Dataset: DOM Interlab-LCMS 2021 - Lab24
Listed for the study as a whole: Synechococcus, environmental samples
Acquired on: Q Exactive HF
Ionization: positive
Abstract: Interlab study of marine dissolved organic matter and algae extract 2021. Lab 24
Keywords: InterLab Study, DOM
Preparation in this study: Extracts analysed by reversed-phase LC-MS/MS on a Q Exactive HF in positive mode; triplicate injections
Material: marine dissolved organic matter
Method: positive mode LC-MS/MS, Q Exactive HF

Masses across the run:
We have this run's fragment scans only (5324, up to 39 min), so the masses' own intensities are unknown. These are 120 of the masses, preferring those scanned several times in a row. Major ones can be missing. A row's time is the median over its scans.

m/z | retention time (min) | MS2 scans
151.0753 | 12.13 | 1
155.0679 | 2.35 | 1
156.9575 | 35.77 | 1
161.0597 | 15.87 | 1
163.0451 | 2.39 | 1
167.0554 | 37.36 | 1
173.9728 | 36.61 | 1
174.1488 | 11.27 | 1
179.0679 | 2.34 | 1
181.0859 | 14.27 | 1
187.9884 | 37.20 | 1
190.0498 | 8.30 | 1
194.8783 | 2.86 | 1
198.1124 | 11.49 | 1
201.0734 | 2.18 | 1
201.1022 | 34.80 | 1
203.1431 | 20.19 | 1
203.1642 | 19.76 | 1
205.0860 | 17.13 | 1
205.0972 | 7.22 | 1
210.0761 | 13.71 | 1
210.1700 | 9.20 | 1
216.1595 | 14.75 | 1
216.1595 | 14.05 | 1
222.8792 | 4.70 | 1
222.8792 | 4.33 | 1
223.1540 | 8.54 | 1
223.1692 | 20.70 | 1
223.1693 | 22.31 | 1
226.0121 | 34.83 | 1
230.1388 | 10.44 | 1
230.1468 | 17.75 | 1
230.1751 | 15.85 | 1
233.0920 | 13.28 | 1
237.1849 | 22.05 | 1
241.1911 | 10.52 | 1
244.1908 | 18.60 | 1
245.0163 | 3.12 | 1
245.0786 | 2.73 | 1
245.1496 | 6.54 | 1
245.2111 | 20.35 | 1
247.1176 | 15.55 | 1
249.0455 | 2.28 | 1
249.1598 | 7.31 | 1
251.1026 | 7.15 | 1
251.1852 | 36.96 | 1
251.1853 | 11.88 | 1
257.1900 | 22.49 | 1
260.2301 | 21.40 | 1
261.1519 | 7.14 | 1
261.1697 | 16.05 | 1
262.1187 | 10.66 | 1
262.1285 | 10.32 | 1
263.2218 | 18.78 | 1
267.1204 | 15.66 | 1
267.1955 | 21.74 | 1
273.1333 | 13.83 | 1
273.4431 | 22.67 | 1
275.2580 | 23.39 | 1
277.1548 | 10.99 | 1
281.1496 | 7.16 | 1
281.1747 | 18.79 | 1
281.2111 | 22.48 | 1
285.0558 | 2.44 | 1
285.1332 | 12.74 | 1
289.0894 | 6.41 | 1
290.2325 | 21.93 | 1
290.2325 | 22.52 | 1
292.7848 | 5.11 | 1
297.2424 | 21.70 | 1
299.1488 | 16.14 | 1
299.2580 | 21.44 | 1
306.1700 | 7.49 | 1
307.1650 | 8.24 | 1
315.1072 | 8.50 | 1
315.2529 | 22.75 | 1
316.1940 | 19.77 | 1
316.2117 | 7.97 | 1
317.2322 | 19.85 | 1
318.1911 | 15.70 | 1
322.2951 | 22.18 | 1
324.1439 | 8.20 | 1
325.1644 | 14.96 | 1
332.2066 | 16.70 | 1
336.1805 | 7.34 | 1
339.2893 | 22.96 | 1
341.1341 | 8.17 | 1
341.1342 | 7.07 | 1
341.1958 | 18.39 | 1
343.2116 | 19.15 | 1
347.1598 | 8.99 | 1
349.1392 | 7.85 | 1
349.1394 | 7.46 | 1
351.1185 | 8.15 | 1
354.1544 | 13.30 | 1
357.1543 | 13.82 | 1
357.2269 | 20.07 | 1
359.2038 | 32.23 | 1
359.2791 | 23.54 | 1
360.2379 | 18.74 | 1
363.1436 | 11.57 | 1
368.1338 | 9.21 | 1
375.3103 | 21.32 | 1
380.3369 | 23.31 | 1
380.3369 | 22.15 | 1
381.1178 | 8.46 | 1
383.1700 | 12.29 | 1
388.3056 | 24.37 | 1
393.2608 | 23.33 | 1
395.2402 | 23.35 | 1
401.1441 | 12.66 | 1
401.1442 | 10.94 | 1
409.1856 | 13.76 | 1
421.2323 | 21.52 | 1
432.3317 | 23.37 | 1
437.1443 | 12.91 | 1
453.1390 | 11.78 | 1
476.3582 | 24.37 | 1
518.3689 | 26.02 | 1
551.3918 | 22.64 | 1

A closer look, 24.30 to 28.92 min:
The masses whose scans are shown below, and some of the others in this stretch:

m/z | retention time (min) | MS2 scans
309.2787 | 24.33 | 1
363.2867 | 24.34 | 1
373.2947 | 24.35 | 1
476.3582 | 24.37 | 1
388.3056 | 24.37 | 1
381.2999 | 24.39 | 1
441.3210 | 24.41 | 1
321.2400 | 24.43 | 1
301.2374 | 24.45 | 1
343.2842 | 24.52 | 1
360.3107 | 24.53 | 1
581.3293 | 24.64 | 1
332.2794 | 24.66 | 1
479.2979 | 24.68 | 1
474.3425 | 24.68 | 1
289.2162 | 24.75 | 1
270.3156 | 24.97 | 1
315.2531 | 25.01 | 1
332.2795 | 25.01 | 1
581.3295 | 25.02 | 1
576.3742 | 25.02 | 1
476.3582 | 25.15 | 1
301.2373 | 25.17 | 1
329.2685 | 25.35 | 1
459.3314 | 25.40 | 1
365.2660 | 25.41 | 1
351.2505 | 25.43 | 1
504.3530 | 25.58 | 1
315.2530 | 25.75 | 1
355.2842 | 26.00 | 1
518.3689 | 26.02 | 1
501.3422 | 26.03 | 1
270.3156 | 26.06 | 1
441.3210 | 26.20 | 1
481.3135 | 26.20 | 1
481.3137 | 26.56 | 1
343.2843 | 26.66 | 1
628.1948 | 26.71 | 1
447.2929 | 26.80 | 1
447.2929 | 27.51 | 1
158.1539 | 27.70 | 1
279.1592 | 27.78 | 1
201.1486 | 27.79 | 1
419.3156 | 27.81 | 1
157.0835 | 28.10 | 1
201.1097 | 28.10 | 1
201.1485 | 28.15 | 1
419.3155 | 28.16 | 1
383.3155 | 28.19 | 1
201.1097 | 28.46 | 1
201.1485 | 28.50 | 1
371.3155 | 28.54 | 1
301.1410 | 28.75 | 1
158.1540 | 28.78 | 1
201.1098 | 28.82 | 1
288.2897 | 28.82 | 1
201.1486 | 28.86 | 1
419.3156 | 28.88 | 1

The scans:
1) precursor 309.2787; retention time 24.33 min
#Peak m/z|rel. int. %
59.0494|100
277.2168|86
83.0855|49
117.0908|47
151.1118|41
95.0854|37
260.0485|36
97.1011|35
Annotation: Ion formula C20H37O2+; adduct and structure open.
Peak formulas, by exact mass:
- 59.0494: C3H7O+
- 83.0855: C6H11+
- 95.0854: C7H11+
- 97.1011: C7H13+
- 117.0908: C6H13O2+
- 151.1118: C10H15O+

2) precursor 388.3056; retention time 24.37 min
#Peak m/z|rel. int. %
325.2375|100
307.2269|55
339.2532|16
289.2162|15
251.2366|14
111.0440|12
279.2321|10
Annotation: Ion formula C21H42NO5+; adduct and structure open.
Peak formulas, by exact mass:
- 111.0440: C6H7O2+
- 251.2366: C17H31O+
- 279.2321: C18H31O2+
- 289.2162: C19H29O2+
- 307.2269: C19H31O3+
- 325.2375: C19H33O4+
- 339.2532: C20H35O4+

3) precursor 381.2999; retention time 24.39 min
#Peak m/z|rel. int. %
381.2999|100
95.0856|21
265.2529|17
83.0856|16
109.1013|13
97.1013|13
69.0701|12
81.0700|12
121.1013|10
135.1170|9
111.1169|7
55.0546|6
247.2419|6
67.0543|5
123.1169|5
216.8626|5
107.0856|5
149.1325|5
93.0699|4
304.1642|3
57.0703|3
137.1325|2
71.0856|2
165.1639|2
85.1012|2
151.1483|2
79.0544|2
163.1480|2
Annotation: Ion formula C23H41O4+; adduct and structure open. Class: Glycerolipids.
Peak formulas, by exact mass:
- 55.0546: C4H7+
- 57.0703: C4H9+
- 67.0543: C5H7+
- 69.0701: C5H9+
- 71.0856: C5H11+
- 79.0544: C6H7+
- 81.0700: C6H9+
- 83.0856: C6H11+
- 85.1012: C6H13+
- 93.0699: C7H9+
- 95.0856: C7H11+
- 97.1013: C7H13+
- 107.0856: C8H11+
- 109.1013: C8H13+
- 111.1169: C8H15+
- 121.1013: C9H13+
- 123.1169: C9H15+
- 135.1170: C10H15+
- 137.1325: C10H17+
- 149.1325: C11H17+
- 151.1483: C11H19+
- 163.1480: C12H19+
- 165.1639: C12H21+
- 247.2419: C18H31+
- 265.2529: C18H33O+
- 381.2999: C23H41O4+ (precursor)

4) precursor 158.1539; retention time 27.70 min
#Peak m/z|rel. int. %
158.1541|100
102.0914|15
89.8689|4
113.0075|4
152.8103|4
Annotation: Likely formula C9H19NO ([M+H]+, ion C9H20NO+).
Peak formulas, by exact mass:
- 102.0914: C5H12NO+ loss of C4H8
- 158.1541: C9H20NO+ (precursor)

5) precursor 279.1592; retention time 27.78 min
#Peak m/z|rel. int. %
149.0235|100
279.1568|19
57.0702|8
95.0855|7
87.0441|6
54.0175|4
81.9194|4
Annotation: Likely formula C16H22O4 ([M+H]+, ion C16H23O4+). Class: Benzene and substituted derivatives.
Peak formulas, by exact mass:
- 57.0702: C4H9+
- 87.0441: C4H7O2+
- 95.0855: C7H11+
- 149.0235: C8H5O3+
- 279.1568: C16H23O4+ (precursor)

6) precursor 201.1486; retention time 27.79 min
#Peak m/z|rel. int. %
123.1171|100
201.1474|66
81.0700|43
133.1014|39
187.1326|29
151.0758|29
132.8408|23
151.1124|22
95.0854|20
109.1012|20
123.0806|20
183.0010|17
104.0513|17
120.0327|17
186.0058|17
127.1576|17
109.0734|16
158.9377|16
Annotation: Likely formula C11H20O3 ([M+H]+, ion C11H21O3+).
Peak formulas, by exact mass:
- 81.0700: C6H9+
- 95.0854: C7H11+
- 109.1012: C8H13+ loss of C3H8O3
- 123.0806: C8H11O+
- 123.1171: C9H15+ loss of C2H6O3
- 133.1014: C10H13+
- 151.1124: C10H15O+
- 187.1326: C10H19O3+ loss of CH2
- 201.1474: C11H21O3+ (precursor)

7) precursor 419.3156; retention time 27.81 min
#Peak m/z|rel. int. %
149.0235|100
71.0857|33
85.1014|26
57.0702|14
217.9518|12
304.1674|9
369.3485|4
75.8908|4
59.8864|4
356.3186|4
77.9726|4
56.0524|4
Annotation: Formula candidates: C26H43O4+, score 0.81. If right, neutral C26H42O4, [M+H]+. If C26H43O4+: assigned product ions: 149.0235 C8H5O3+, 85.1014 C6H13+, 71.0857 C5H11+, 57.0702 C4H9+.

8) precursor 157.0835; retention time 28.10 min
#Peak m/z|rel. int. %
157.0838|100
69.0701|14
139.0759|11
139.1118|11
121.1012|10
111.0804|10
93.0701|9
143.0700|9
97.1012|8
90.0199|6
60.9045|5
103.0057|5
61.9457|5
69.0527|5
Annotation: Best ion formula, uncertain: C6H14NaO3+. This scan alone may not settle the call.

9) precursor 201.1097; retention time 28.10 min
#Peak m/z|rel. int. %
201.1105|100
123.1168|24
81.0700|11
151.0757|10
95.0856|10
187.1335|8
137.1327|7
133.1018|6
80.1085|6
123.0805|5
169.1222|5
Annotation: Best ion formula, uncertain: C8H18NaO4+. This scan alone may not settle the call.

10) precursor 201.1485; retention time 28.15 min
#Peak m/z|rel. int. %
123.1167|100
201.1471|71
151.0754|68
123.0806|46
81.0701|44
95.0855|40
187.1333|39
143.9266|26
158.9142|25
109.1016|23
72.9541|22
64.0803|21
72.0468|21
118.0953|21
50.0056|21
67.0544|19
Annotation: Likely formula C11H20O3 ([M+H]+, ion C11H21O3+).
Peak formulas, by exact mass:
- 67.0544: C5H7+
- 81.0701: C6H9+
- 95.0855: C7H11+
- 109.1016: C8H13+ loss of C3H8O3
- 123.0806: C8H11O+
- 123.1167: C9H15+ loss of C2H6O3
- 187.1333: C10H19O3+ loss of CH2
- 201.1471: C11H21O3+ (precursor)

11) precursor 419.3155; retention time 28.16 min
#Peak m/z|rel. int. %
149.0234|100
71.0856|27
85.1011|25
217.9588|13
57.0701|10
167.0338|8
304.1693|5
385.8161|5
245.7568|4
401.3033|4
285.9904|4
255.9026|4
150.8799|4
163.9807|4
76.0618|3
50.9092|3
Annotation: Formula candidates: C26H43O4+, score 0.91. If right, neutral C26H42O4, [M+H]+. If C26H43O4+: fragment formulas: 167.0338 C8H7O4+, 149.0234 C8H5O3+, 85.1011 C6H13+, 71.0856 C5H11+, 57.0701 C4H9+.

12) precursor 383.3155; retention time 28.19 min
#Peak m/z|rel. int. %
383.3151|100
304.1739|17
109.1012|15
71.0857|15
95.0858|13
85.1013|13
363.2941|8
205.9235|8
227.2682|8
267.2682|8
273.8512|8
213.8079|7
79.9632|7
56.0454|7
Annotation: Best ion formula, uncertain: C23H43O4+.

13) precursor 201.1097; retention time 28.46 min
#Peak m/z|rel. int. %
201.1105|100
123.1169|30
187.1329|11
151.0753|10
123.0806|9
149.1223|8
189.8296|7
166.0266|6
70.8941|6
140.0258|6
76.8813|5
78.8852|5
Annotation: Best ion formula, uncertain: C8H18NaO4+. The call may need more than this one scan.

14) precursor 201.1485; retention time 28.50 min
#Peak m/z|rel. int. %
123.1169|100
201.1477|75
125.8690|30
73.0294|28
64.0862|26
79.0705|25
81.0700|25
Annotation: Likely formula C11H20O3 ([M+H]+, ion C11H21O3+). This scan alone may not settle the call.
Peak formulas, by exact mass:
- 73.0294: C3H5O2+
- 81.0700: C6H9+
- 123.1169: C9H15+ loss of C2H6O3
- 201.1477: C11H21O3+ (precursor)

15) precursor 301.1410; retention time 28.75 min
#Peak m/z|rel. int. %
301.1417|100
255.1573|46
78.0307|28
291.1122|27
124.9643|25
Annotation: Ion formula C16H22NaO4+; adduct and structure open. This ion alone may not settle the call.

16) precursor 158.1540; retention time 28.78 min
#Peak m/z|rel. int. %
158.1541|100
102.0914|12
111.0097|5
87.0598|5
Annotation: Likely formula C9H19NO ([M+H]+, ion C9H20NO+).
Peak formulas, by exact mass:
- 102.0914: C5H12NO+ loss of C4H8
- 158.1541: C9H20NO+ (precursor)

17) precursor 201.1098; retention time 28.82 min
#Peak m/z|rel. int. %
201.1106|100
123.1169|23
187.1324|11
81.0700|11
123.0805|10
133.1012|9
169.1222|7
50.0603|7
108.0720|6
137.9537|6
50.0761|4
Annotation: Best ion formula, uncertain: C8H18NaO4+.

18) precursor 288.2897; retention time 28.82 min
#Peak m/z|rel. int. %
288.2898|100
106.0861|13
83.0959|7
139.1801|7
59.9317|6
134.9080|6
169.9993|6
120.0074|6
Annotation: Ion formula C17H38NO2+; adduct and structure open.

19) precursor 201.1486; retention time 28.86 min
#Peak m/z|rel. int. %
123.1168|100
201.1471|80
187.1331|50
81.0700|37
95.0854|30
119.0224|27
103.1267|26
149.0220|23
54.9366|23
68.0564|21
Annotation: Likely formula C11H20O3 ([M+H]+, ion C11H21O3+).
Peak formulas, by exact mass:
- 81.0700: C6H9+
- 95.0854: C7H11+
- 123.1168: C9H15+ loss of C2H6O3
- 187.1331: C10H19O3+ loss of CH2
- 201.1471: C11H21O3+ (precursor)

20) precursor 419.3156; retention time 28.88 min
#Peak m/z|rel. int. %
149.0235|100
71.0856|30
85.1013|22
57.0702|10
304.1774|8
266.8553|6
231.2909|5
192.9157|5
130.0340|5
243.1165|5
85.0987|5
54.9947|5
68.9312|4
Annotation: Formula candidates: C26H43O4+, score 0.77. If right, neutral C26H42O4, [M+H]+. If C26H43O4+: fragments: 149.0235 C8H5O3+, 85.1013 C6H13+, 71.0856 C5H11+, 57.0702 C4H9+.

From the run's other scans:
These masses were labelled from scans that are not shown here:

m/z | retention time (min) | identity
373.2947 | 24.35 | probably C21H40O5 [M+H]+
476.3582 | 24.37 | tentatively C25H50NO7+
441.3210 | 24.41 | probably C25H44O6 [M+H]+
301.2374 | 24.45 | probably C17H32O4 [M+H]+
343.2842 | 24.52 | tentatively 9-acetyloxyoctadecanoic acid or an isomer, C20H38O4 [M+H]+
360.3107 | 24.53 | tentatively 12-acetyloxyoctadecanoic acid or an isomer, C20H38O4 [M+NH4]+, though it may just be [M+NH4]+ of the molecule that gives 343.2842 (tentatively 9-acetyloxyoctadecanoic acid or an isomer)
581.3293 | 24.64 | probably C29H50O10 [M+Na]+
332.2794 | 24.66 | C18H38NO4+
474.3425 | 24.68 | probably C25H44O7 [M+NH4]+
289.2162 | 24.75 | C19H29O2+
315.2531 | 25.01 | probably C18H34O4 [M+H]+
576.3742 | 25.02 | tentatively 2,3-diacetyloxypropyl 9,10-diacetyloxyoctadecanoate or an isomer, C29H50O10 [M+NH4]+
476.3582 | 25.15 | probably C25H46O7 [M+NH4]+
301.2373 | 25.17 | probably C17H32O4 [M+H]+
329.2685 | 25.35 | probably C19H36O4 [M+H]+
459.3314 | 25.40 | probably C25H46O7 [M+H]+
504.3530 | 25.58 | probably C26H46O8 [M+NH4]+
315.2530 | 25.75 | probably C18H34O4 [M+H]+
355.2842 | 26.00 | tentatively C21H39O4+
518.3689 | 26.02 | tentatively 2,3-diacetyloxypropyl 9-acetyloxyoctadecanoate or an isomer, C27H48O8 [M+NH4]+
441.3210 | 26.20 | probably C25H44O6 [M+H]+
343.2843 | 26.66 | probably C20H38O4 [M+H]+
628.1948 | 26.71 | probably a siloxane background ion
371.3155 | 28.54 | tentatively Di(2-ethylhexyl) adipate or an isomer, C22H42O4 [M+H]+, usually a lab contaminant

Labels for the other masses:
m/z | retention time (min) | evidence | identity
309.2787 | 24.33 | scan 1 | C20H37O2+
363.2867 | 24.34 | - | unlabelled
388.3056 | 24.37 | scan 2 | C21H42NO5+
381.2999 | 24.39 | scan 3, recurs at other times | C23H41O4+ (perhaps background, or a peak's tail)
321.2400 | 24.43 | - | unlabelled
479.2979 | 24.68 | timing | probably [M+Na]+ of the molecule that gives 474.3425 (C25H44O7)
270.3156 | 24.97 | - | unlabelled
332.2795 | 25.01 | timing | probably [M+NH4]+ of the molecule that gives 315.2531 (C18H34O4)
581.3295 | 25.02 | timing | probably [M+Na]+ of the molecule that gives 576.3742 (C29H50O10)
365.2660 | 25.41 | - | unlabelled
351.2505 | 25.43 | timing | probably [M+Na]+ of the molecule that gives 329.2685 (C19H36O4)
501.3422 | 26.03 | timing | probably [M+H]+ of the molecule that gives 518.3689 (C27H48O8)
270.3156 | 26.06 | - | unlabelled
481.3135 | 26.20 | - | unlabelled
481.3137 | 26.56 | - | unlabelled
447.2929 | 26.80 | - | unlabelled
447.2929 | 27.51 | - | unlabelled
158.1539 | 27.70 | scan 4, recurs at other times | probably C9H19NO [M+H]+ (perhaps background, or a peak's tail)
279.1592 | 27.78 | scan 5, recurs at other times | probably C16H22O4 [M+H]+ (perhaps background, or a peak's tail)
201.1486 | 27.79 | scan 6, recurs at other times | probably C11H20O3 [M+H]+ (perhaps background, or a peak's tail)
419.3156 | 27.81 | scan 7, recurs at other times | unlabelled (perhaps background, or a peak's tail)
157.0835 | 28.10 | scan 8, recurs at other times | tentatively C6H14NaO3+ (perhaps background, or a peak's tail)
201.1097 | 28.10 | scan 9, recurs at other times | tentatively C8H18NaO4+ (perhaps background, or a peak's tail)
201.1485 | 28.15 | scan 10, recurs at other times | probably C11H20O3 [M+H]+ (perhaps background, or a peak's tail)
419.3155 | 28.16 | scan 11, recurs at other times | unlabelled (perhaps background, or a peak's tail)
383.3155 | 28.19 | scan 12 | tentatively C23H43O4+
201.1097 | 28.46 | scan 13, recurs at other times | tentatively C8H18NaO4+ (perhaps background, or a peak's tail)
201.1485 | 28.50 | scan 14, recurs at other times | probably C11H20O3 [M+H]+ (perhaps background, or a peak's tail)
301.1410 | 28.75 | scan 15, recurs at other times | probably C16H22NaO4+ (perhaps background, or a peak's tail)
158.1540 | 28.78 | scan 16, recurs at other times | probably C9H19NO [M+H]+ (perhaps background, or a peak's tail)
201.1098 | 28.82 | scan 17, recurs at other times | tentatively C8H18NaO4+ (perhaps background, or a peak's tail)
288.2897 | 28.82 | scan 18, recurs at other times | probably C17H38NO2+ (perhaps background, or a peak's tail)
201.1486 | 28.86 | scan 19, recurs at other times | probably C11H20O3 [M+H]+ (perhaps background, or a peak's tail)
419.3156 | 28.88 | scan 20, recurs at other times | unlabelled (perhaps background, or a peak's tail)

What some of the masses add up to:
- At 24.68 min, 2 masses probably come from one molecule, C25H44O7: 474.3425 [M+NH4]+ and 479.2979 [M+Na]+.
- At 25.01 min, 2 masses probably come from one molecule, C18H34O4: 315.2531 [M+H]+ and 332.2795 [M+NH4]+.
- At 25.02 min, 2 masses probably come from one molecule, tentatively 2,3-diacetyloxypropyl 9,10-diacetyloxyoctadecanoate or an isomer (C29H50O10): 576.3742 [M+NH4]+ and 581.3295 [M+Na]+.
- At 25.35 min, 2 masses probably come from one molecule, C19H36O4: 329.2685 [M+H]+ and 351.2505 [M+Na]+.
- At 26.02 min, 2 masses probably come from one molecule, tentatively 2,3-diacetyloxypropyl 9-acetyloxyoctadecanoate or an isomer (C27H48O8): 518.3689 [M+NH4]+ and 501.3422 [M+H]+.